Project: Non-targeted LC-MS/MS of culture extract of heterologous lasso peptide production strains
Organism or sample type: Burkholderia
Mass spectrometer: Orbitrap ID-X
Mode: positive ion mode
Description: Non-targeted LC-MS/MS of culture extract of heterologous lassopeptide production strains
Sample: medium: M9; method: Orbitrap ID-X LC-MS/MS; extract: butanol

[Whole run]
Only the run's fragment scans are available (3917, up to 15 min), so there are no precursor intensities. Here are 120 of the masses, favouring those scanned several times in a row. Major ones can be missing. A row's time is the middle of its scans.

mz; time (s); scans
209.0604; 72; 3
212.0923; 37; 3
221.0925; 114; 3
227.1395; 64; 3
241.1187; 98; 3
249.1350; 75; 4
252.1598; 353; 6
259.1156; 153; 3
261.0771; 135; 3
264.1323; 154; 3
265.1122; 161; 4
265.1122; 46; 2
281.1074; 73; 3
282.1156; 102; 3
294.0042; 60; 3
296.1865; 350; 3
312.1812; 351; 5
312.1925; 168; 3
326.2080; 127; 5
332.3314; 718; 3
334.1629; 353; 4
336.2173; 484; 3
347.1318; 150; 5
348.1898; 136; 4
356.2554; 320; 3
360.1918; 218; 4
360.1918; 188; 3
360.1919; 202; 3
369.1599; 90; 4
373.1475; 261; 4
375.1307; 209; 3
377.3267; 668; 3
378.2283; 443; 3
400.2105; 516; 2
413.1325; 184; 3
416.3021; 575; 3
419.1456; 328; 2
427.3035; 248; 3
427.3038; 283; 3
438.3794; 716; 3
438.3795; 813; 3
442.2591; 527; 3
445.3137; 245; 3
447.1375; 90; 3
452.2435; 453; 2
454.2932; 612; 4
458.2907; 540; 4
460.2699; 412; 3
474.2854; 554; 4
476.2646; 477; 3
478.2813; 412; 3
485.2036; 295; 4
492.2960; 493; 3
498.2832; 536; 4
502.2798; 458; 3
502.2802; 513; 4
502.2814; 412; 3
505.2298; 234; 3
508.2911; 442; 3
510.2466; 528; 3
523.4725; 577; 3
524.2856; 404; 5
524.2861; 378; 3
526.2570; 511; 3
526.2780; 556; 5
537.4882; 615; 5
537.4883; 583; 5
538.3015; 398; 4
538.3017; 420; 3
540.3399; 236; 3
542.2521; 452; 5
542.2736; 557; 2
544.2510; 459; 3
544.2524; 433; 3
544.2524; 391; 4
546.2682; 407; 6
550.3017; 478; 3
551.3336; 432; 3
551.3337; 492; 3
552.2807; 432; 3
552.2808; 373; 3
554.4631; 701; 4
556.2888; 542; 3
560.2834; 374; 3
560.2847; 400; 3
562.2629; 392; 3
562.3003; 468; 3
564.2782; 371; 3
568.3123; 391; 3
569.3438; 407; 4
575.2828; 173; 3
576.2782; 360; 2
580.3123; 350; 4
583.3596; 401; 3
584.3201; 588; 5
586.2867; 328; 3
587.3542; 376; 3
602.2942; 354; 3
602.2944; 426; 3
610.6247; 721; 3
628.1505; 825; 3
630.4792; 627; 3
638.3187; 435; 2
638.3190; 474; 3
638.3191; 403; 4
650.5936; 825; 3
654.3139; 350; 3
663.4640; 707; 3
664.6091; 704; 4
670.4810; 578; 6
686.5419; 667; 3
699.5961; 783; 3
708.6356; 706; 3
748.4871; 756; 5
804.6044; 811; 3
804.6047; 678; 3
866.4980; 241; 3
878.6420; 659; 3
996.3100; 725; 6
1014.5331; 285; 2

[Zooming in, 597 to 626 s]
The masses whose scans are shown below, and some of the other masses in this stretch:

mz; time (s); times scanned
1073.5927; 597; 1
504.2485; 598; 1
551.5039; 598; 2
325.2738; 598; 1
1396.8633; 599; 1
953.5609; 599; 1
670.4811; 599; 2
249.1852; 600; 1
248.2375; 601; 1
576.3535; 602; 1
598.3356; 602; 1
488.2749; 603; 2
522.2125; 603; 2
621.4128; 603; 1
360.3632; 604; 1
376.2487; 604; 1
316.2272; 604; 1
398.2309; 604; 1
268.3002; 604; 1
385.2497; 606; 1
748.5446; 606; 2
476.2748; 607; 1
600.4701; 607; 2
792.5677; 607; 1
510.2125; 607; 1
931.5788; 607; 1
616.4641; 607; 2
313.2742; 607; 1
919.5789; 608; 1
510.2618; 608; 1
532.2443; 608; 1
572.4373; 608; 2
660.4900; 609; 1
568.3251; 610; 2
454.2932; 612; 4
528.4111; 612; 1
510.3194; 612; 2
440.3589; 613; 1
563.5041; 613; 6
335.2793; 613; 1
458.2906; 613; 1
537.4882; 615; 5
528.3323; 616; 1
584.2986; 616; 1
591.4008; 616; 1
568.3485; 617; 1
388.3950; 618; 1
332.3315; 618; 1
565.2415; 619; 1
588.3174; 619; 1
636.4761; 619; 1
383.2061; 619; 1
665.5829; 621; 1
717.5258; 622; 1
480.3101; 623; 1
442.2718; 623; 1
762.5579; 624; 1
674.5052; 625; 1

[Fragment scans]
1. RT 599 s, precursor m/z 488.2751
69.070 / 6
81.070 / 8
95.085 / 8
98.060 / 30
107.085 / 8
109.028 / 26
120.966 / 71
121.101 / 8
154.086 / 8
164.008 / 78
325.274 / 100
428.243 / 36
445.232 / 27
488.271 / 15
Probably LPE 17:1, C22H44NO7P, as [M+Na]+. Estimated probability 0.81.
Peaks:
- 69.070 = C5H9+
- 81.070 = C6H9+
- 95.085 = C7H11+
- 98.060 = C5H8NO+
- 107.085 = C8H11+
- 109.028 = C6H5O2+
- 121.101 = C9H13+
- 154.086 = C8H12NO2+
- 164.008 = C2H8NNaO4P+
- 325.274 = C20H37O3+
- 445.232 = C20H39NaO7P+ (C2H5N lost)
- 488.271 = precursor

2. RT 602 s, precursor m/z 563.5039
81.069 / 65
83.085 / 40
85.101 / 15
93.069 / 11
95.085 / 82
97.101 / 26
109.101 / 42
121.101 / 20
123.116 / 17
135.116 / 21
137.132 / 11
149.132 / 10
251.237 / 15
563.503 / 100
Ion formula C36H67O4+; adduct and structure open. Estimated probability 0.99.
Peaks:
- 81.069 = C6H9+
- 83.085 = C6H11+
- 85.101 = C6H13+
- 93.069 = C7H9+
- 95.085 = C7H11+
- 97.101 = C7H13+
- 109.101 = C8H13+
- 121.101 = C9H13+
- 123.116 = C9H15+
- 135.116 = C10H15+
- 137.132 = C10H17+
- 149.132 = C11H17+
- 251.237 = C17H31O+
- 563.503 = precursor

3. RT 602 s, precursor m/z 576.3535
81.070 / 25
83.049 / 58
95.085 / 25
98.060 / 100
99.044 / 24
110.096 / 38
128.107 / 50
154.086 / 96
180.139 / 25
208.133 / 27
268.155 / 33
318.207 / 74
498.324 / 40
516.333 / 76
Likely formula C32H49NO8 ([M+H]+, ion C32H50NO8+). Estimated probability 0.81.
Peaks:
- 81.070 = C6H9+
- 83.049 = C5H7O+
- 95.085 = C7H11+
- 98.060 = C5H8NO+
- 99.044 = C5H7O2+
- 110.096 = C7H12N+
- 128.107 = C7H14NO+
- 154.086 = C8H12NO2+
- 180.139 = C11H18NO+
- 208.133 = C12H18NO2+
- 268.155 = C14H22NO4+
- 318.207 = C19H28NO3+
- 516.333 = C30H46NO6+ (C2H4O2 lost)
Ranked candidates for C32H49NO8 [M+H]+:
- CC(=O)OC(C)C=CC(=O)NC1CC(C)C(CC=C(C)C=CC2OC(CC(=O)C(C)(C)C)CC3(CO3)C2O)OC1C 18%
- CCCCC(=O)CC1(O)CC2(CO2)CC(C=CC(C)=CCC2OC(C)C(NC(=O)C=CC(C)OC(C)=O)CC2C)O1 9%
- CCCCC(=O)CC1CC2(CO2)C(O)C(C=CC(C)=CCC2OC(C)C(NC(=O)C=CC(C)OC(C)=O)CC2C)O1 9%
- other 64%

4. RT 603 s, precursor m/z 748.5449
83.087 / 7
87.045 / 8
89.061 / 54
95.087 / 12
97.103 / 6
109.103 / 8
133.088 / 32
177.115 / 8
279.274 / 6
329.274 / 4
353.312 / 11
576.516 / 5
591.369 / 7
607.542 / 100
Ion formula probably C36H78NO14+. A better scan would help confirm this.

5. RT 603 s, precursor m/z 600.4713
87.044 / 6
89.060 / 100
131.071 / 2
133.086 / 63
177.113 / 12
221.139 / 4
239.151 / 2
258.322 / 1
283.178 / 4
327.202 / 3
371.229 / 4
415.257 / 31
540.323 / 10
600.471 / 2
Likely Polidocanol, CCCCCCCCCCCCOCCOCCOCCOCCOCCOCCOCCOCCOCCO or a close isomer (C30H62O10, [M+NH4]+). Estimated probability 0.86.
Peaks:
- 87.044 = C4H7O2+
- 89.060 = C4H9O2+
- 133.086 = C6H13O3+
- 177.113 = C8H17O4+
- 371.229 = C16H35O9+
- 600.471 = precursor

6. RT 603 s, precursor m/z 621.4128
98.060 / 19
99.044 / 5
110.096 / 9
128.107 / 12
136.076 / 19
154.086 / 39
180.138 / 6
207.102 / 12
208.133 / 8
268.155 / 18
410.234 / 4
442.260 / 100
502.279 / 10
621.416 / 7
Fragments with one fitting formula: 154.086 C8H12NO2+, 136.076 C8H10NO+, 128.107 C7H14NO+, 110.096 C7H12N+, 99.044 C5H7O2+, 98.060 C5H8NO+. Commonly read as 136.076 (tyrosine immonium), though other structures fit.

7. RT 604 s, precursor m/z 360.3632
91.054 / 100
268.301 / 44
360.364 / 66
Cetalkonium, CCCCCCCCCCCCCCCC[N+](C)(C)Cc1ccccc1 or a close isomer (C25H46N, [M]+). Estimated probability 0.97. Likely class: Benzene and substituted derivatives.
Peaks:
- 91.054 = C7H7+
- 268.301 = C18H38N+ (C7H8 lost)
- 360.364 = precursor

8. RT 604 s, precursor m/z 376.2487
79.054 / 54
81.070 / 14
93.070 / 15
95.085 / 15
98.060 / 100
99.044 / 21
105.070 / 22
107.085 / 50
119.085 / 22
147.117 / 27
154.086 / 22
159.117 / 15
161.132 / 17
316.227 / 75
Ion formula C22H34NO4+; adduct and structure open. Estimated probability 1.00.
Peaks:
- 79.054 = C6H7+
- 81.070 = C6H9+
- 93.070 = C7H9+
- 95.085 = C7H11+
- 98.060 = C5H8NO+
- 99.044 = C5H7O2+
- 105.070 = C8H9+
- 107.085 = C8H11+
- 119.085 = C9H11+
- 147.117 = C11H15+
- 154.086 = C8H12NO2+
- 159.117 = C12H15+
- 161.132 = C12H17+
- 316.227 = C20H30NO2+ (C2H4O2 lost)

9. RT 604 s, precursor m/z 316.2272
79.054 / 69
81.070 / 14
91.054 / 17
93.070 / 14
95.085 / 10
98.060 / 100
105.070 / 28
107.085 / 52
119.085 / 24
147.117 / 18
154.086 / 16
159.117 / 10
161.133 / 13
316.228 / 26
Likely formula C20H29NO2 ([M+H]+, ion C20H30NO2+). Estimated probability 0.86.
Peaks:
- 79.054 = C6H7+
- 81.070 = C6H9+
- 91.054 = C7H7+
- 93.070 = C7H9+
- 95.085 = C7H11+
- 98.060 = C5H8NO+
- 105.070 = C8H9+
- 107.085 = C8H11+
- 119.085 = C9H11+
- 147.117 = C11H15+
- 154.086 = C8H12NO2+
- 159.117 = C12H15+
- 161.133 = C12H17+
- 316.228 = precursor

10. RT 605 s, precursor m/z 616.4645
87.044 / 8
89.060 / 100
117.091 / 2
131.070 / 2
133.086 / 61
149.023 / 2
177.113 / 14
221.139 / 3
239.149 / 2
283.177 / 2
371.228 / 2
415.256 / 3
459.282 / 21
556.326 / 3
Likely formula C30H62O11 ([M+NH4]+, ion C30H66NO11+). Estimated probability 0.95. Likely class: Organooxygen compounds.
Peaks:
- 87.044 = C4H7O2+
- 89.060 = C4H9O2+
- 133.086 = C6H13O3+
- 177.113 = C8H17O4+
Ranked candidates for C30H62O11 [M+NH4]+:
- CCCCCCCCCCOCCOCCOCCOCCOCCOCCOCCOCCOCCOCCO 60%
- other 40%

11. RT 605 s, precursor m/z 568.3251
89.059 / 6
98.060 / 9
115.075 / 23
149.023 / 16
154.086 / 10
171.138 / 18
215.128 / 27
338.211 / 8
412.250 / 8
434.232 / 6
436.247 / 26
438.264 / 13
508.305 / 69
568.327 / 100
Fragments with one fitting formula: 171.138 C10H19O2+, 154.086 C8H12NO2+, 115.075 C6H11O2+, 98.060 C5H8NO+, 89.059 C4H9O2+. Formula candidates: C31H47NNaO7+ 0.09.

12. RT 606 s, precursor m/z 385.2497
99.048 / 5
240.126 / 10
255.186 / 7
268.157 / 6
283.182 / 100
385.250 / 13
Ion formula probably C23H33N2O3+.

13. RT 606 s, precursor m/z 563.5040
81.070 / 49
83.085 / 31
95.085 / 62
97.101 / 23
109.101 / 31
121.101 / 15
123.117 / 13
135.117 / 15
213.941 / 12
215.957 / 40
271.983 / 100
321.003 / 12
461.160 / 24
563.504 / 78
Ion formula probably C36H67O4+. Estimated probability 0.68.
Peaks:
- 81.070 = C6H9+
- 83.085 = C6H11+
- 95.085 = C7H11+
- 97.101 = C7H13+
- 109.101 = C8H13+
- 121.101 = C9H13+
- 123.117 = C9H15+
- 135.117 = C10H15+
- 563.504 = precursor

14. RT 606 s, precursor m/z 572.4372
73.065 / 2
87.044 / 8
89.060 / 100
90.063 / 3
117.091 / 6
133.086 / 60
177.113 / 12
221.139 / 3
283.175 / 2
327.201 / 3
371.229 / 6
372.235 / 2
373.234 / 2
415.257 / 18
Likely formula C28H58O10 ([M+NH4]+, ion C28H62NO10+). Estimated probability 0.94.
Peaks:
- 87.044 = C4H7O2+
- 89.060 = C4H9O2+
- 117.091 = C6H13O2+
- 133.086 = C6H13O3+
- 177.113 = C8H17O4+
Ranked candidates for C28H58O10 [M+NH4]+:
- CCCCCCCCCCOCCOCCOCCOCCOCCOCCOCCOCCOCCO 53%
- CC(C)CCCCCCCOCCOCCOCCOCCOCCOCCOCCOCCOCCO 4%
- other 43%

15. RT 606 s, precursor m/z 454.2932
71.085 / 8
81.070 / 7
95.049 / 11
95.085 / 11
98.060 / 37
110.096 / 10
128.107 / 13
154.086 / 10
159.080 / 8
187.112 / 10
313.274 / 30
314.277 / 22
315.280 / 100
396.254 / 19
Level 3: LPE 16:0 | C21H44NO7P | [M+H]+.
Peaks:
- 71.085 = C5H11+
- 81.070 = C6H9+
- 95.049 = C6H7O+
- 95.085 = C7H11+
- 98.060 = C5H8NO+
- 110.096 = C7H12N+
- 128.107 = C7H14NO+
- 154.086 = C8H12NO2+
- 159.080 = C11H11O+
- 187.112 = C13H15O+
- 313.274 = C19H37O3+

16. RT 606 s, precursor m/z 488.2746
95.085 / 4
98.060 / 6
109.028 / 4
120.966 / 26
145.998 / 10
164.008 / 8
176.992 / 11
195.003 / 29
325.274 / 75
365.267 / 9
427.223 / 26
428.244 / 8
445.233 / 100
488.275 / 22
Likely formula C22H44NO7P ([M+Na]+, ion C22H44NNaO7P+). Estimated probability 0.97.
Peaks:
- 95.085 = C7H11+
- 98.060 = C5H8NO+
- 145.998 = C2H6NNaO3P+
- 164.008 = C2H8NNaO4P+
- 176.992 = C3H7NaO5P+
- 195.003 = C3H9NaO6P+
- 325.274 = C20H37O3+
- 365.267 = C20H38NaO4+
- 427.223 = C20H37NaO6P+ (C2H7NO lost)
- 445.233 = C20H39NaO7P+ (C2H5N lost)
- 488.275 = precursor

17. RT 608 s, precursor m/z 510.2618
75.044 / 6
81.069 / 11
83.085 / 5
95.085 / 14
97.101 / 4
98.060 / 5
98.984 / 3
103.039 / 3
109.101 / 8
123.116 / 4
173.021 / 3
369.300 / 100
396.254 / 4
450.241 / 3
Fragments with one fitting formula: 109.101 C8H13+, 95.085 C7H11+, 81.069 C6H9+, 75.044 C3H7O2+. Formula candidates: C26H41NO7P+ 0.44.

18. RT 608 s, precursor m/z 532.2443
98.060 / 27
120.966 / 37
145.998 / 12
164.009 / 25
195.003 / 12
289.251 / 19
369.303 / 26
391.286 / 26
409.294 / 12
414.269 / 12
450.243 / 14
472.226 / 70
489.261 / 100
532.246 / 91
Fragments with one fitting formula: 98.060 C5H8NO+.

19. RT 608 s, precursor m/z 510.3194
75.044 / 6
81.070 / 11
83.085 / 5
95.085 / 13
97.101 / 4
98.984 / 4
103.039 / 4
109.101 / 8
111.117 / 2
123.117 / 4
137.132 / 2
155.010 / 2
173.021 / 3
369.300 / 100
Ion formula C24H49NO8P+; adduct and structure open. Estimated probability 0.99.
Peaks:
- 75.044 = C3H7O2+
- 81.070 = C6H9+
- 83.085 = C6H11+
- 95.085 = C7H11+
- 97.101 = C7H13+
- 109.101 = C8H13+
- 369.300 = C22H41O4+

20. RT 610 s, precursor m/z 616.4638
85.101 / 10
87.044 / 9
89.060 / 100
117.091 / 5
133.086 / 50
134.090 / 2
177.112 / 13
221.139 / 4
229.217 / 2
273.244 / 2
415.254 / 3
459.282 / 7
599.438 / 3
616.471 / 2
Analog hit: Polidocanol | CCCCCCCCCCCCOCCOCCOCCOCCOCCOCCOCCOCCOCCO | [M+NH4]+ | delta +15.9949 | +O. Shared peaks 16, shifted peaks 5. That gives C30H62O11 ([M+NH4]+). Likely change: an extra oxygen (hydroxylated or oxidized form). The scaffold is a hypothesis.
Peaks:
- 85.101 = C6H13+
- 87.044 = C4H7O2+
- 89.060 = C4H9O2+
- 117.091 = C6H13O2+
- 133.086 = C6H13O3+
- 177.112 = C8H17O4+
- 221.139 = C10H21O5+
- 229.217 = C14H29O2+
- 415.254 = C18H39O10+
- 599.438 = C30H63O11+ (NH3 lost)

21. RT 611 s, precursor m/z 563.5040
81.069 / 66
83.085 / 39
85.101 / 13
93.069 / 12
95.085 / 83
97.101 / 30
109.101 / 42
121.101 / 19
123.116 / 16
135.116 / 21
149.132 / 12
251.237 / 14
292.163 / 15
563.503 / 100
Likely formula C36H68O5 ([M+H-H2O]+, ion C36H67O4+). Estimated probability 0.93.
Peaks:
- 81.069 = C6H9+
- 83.085 = C6H11+
- 85.101 = C6H13+
- 93.069 = C7H9+
- 95.085 = C7H11+
- 97.101 = C7H13+
- 109.101 = C8H13+
- 121.101 = C9H13+
- 123.116 = C9H15+
- 135.116 = C10H15+
- 149.132 = C11H17+
- 251.237 = C17H31O+
- 563.503 = precursor

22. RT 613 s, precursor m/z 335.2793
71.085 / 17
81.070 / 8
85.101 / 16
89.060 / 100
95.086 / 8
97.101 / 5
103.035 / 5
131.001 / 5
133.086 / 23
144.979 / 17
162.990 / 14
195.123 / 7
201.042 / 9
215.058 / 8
Likely formula C18H38O5 ([M+H]+, ion C18H39O5+). Estimated probability 0.92.
Peaks:
- 71.085 = C5H11+
- 81.070 = C6H9+
- 85.101 = C6H13+
- 95.086 = C7H11+
- 97.101 = C7H13+
- 195.123 = C8H19O5+
Ranked candidates for C18H38O5 [M+H]+:
- 2-[2-[2-(2-decoxyethoxy)ethoxy]ethoxy]ethanol, CCCCCCCCCCOCCOCCOCCOCCO 44%
- 2-[2-[2-[2-(8-methylnonoxy)ethoxy]ethoxy]ethoxy]ethanol, CC(C)CCCCCCCOCCOCCOCCOCCO 4%
- 2-[2-[2-[2-(3-methylnonoxy)ethoxy]ethoxy]ethoxy]ethanol, CCCCCCC(C)CCOCCOCCOCCOCCO 3%
- other 49%

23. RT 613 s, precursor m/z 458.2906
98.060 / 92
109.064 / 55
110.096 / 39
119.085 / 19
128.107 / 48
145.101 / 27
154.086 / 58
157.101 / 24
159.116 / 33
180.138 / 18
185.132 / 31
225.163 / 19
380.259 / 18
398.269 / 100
Ion formula C27H40NO5+; adduct and structure open. Estimated probability 1.00.
Peaks:
- 98.060 = C5H8NO+
- 109.064 = C7H9O+
- 110.096 = C7H12N+
- 119.085 = C9H11+
- 128.107 = C7H14NO+
- 145.101 = C11H13+
- 154.086 = C8H12NO2+
- 157.101 = C12H13+
- 159.116 = C12H15+
- 180.138 = C11H18NO+
- 185.132 = C14H17+
- 225.163 = C17H21+
- 380.259 = C25H34NO2+ (C2H6O3 lost)
- 398.269 = C25H36NO3+ (C2H4O2 lost)

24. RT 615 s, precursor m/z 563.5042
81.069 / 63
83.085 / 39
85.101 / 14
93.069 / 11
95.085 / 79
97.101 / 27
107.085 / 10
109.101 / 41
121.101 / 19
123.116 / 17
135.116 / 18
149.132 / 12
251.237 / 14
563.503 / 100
Ion formula C36H67O4+; adduct and structure open. Estimated probability 0.99.
Peaks:
- 81.069 = C6H9+
- 83.085 = C6H11+
- 85.101 = C6H13+
- 93.069 = C7H9+
- 95.085 = C7H11+
- 97.101 = C7H13+
- 107.085 = C8H11+
- 109.101 = C8H13+
- 121.101 = C9H13+
- 123.116 = C9H15+
- 135.116 = C10H15+
- 149.132 = C11H17+
- 251.237 = C17H31O+
- 563.503 = precursor

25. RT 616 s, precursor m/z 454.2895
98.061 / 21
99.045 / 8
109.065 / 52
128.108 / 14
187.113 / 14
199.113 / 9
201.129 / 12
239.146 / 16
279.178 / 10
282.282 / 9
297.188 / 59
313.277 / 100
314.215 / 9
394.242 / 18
Fragments with one fitting formula: 109.065 C7H9O+, 99.045 C5H7O2+, 98.061 C5H8NO+.

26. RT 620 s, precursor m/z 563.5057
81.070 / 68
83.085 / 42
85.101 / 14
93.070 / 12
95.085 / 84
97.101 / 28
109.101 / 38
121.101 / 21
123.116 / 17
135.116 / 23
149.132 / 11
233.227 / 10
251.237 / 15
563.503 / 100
Likely formula C36H68O5 ([M+H-H2O]+, ion C36H67O4+). Estimated probability 0.94.
Peaks:
- 81.070 = C6H9+
- 83.085 = C6H11+
- 85.101 = C6H13+
- 93.070 = C7H9+
- 95.085 = C7H11+
- 97.101 = C7H13+
- 109.101 = C8H13+
- 121.101 = C9H13+
- 123.116 = C9H15+
- 135.116 = C10H15+
- 149.132 = C11H17+
- 233.227 = C17H29+
- 251.237 = C17H31O+
- 563.503 = precursor

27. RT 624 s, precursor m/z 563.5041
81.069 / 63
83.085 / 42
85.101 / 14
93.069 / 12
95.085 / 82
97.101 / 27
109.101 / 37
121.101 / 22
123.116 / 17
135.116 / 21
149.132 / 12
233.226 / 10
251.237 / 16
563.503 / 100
Ion formula C36H67O4+; adduct and structure open. Estimated probability 0.99. Likely class: Glycerolipids.
Peaks:
- 81.069 = C6H9+
- 83.085 = C6H11+
- 85.101 = C6H13+
- 93.069 = C7H9+
- 95.085 = C7H11+
- 97.101 = C7H13+
- 109.101 = C8H13+
- 121.101 = C9H13+
- 123.116 = C9H15+
- 135.116 = C10H15+
- 149.132 = C11H17+
- 233.226 = C17H29+
- 251.237 = C17H31O+
- 563.503 = precursor

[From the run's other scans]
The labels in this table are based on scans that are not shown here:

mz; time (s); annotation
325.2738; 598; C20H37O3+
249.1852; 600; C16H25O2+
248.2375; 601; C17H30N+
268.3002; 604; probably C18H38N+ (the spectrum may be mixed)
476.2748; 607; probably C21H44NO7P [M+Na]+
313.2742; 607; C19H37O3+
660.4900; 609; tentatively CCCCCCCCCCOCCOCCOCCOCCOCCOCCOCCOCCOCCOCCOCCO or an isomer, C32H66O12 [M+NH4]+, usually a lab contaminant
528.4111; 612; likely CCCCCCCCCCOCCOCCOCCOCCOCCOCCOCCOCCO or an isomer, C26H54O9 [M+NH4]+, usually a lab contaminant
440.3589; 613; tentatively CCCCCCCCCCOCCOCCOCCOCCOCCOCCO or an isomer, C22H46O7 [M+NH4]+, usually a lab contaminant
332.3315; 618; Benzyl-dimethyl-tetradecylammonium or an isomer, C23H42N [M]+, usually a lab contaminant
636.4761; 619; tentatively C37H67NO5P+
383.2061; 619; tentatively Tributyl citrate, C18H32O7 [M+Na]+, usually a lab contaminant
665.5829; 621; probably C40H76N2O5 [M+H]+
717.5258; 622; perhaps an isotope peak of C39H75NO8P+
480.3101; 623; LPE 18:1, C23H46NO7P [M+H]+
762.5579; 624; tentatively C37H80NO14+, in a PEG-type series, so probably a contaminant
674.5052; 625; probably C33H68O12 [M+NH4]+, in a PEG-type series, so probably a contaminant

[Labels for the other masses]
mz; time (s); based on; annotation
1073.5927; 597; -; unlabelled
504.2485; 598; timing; probably [M+K]+ of the molecule that gives 488.2749 (likely LPE 17:1), often an added standard
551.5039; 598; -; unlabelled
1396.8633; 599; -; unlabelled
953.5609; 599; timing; probably [2M+Na]+ of the molecule that gives 488.2749 (likely LPE 17:1), often an added standard
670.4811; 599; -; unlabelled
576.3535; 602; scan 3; probably C32H49NO8 [M+H]+
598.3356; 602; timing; probably [M+Na]+ of the molecule that gives 576.3535 (C32H49NO8)
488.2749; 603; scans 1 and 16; likely LPE 17:1, C22H44NO7P [M+Na]+, often an added standard
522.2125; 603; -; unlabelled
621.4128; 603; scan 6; unlabelled
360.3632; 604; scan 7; Cetalkonium or an isomer, C25H46N [M]+, usually a lab contaminant
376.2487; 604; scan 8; C22H34NO4+
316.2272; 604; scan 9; probably C20H29NO2 [M+H]+
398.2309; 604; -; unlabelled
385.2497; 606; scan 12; tentatively C23H33N2O3+
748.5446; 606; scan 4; tentatively C36H78NO14+
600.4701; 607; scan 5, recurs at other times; likely Polidocanol or an isomer, C30H62O10 [M+NH4]+, usually a lab contaminant (perhaps background, or a peak's tail)
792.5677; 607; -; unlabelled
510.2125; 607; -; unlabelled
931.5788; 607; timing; probably [2M+H]+ of the molecule that gives 488.2749 (likely LPE 17:1), often an added standard
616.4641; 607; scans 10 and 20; probably C30H62O11 [M+NH4]+
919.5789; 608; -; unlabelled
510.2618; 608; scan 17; unlabelled
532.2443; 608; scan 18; unlabelled
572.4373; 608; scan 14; probably C28H58O10 [M+NH4]+
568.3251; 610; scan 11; unlabelled
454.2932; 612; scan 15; LPE 16:0, C21H44NO7P [M+H]+
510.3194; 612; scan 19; C24H49NO8P+
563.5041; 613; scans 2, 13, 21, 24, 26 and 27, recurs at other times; probably C36H68O5 [M+H-H2O]+ (perhaps background, or a peak's tail)
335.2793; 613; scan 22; probably C18H38O5 [M+H]+
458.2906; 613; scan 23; C27H40NO5+
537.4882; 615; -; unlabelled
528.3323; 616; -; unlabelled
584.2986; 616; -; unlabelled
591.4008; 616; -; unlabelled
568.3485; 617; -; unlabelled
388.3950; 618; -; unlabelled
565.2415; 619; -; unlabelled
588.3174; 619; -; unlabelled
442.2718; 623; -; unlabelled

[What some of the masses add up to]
- At 602 s, 2 masses probably come from one molecule, C32H49NO8: 576.3535 [M+H]+ and 598.3356 [M+Na]+.
- At 603 s, 4 masses probably come from one molecule, likely LPE 17:1 (C22H44NO7P), often an added standard: 488.2749 [M+Na]+, 504.2485 [M+K]+, 931.5788 [2M+H]+ and 953.5609 [2M+Na]+.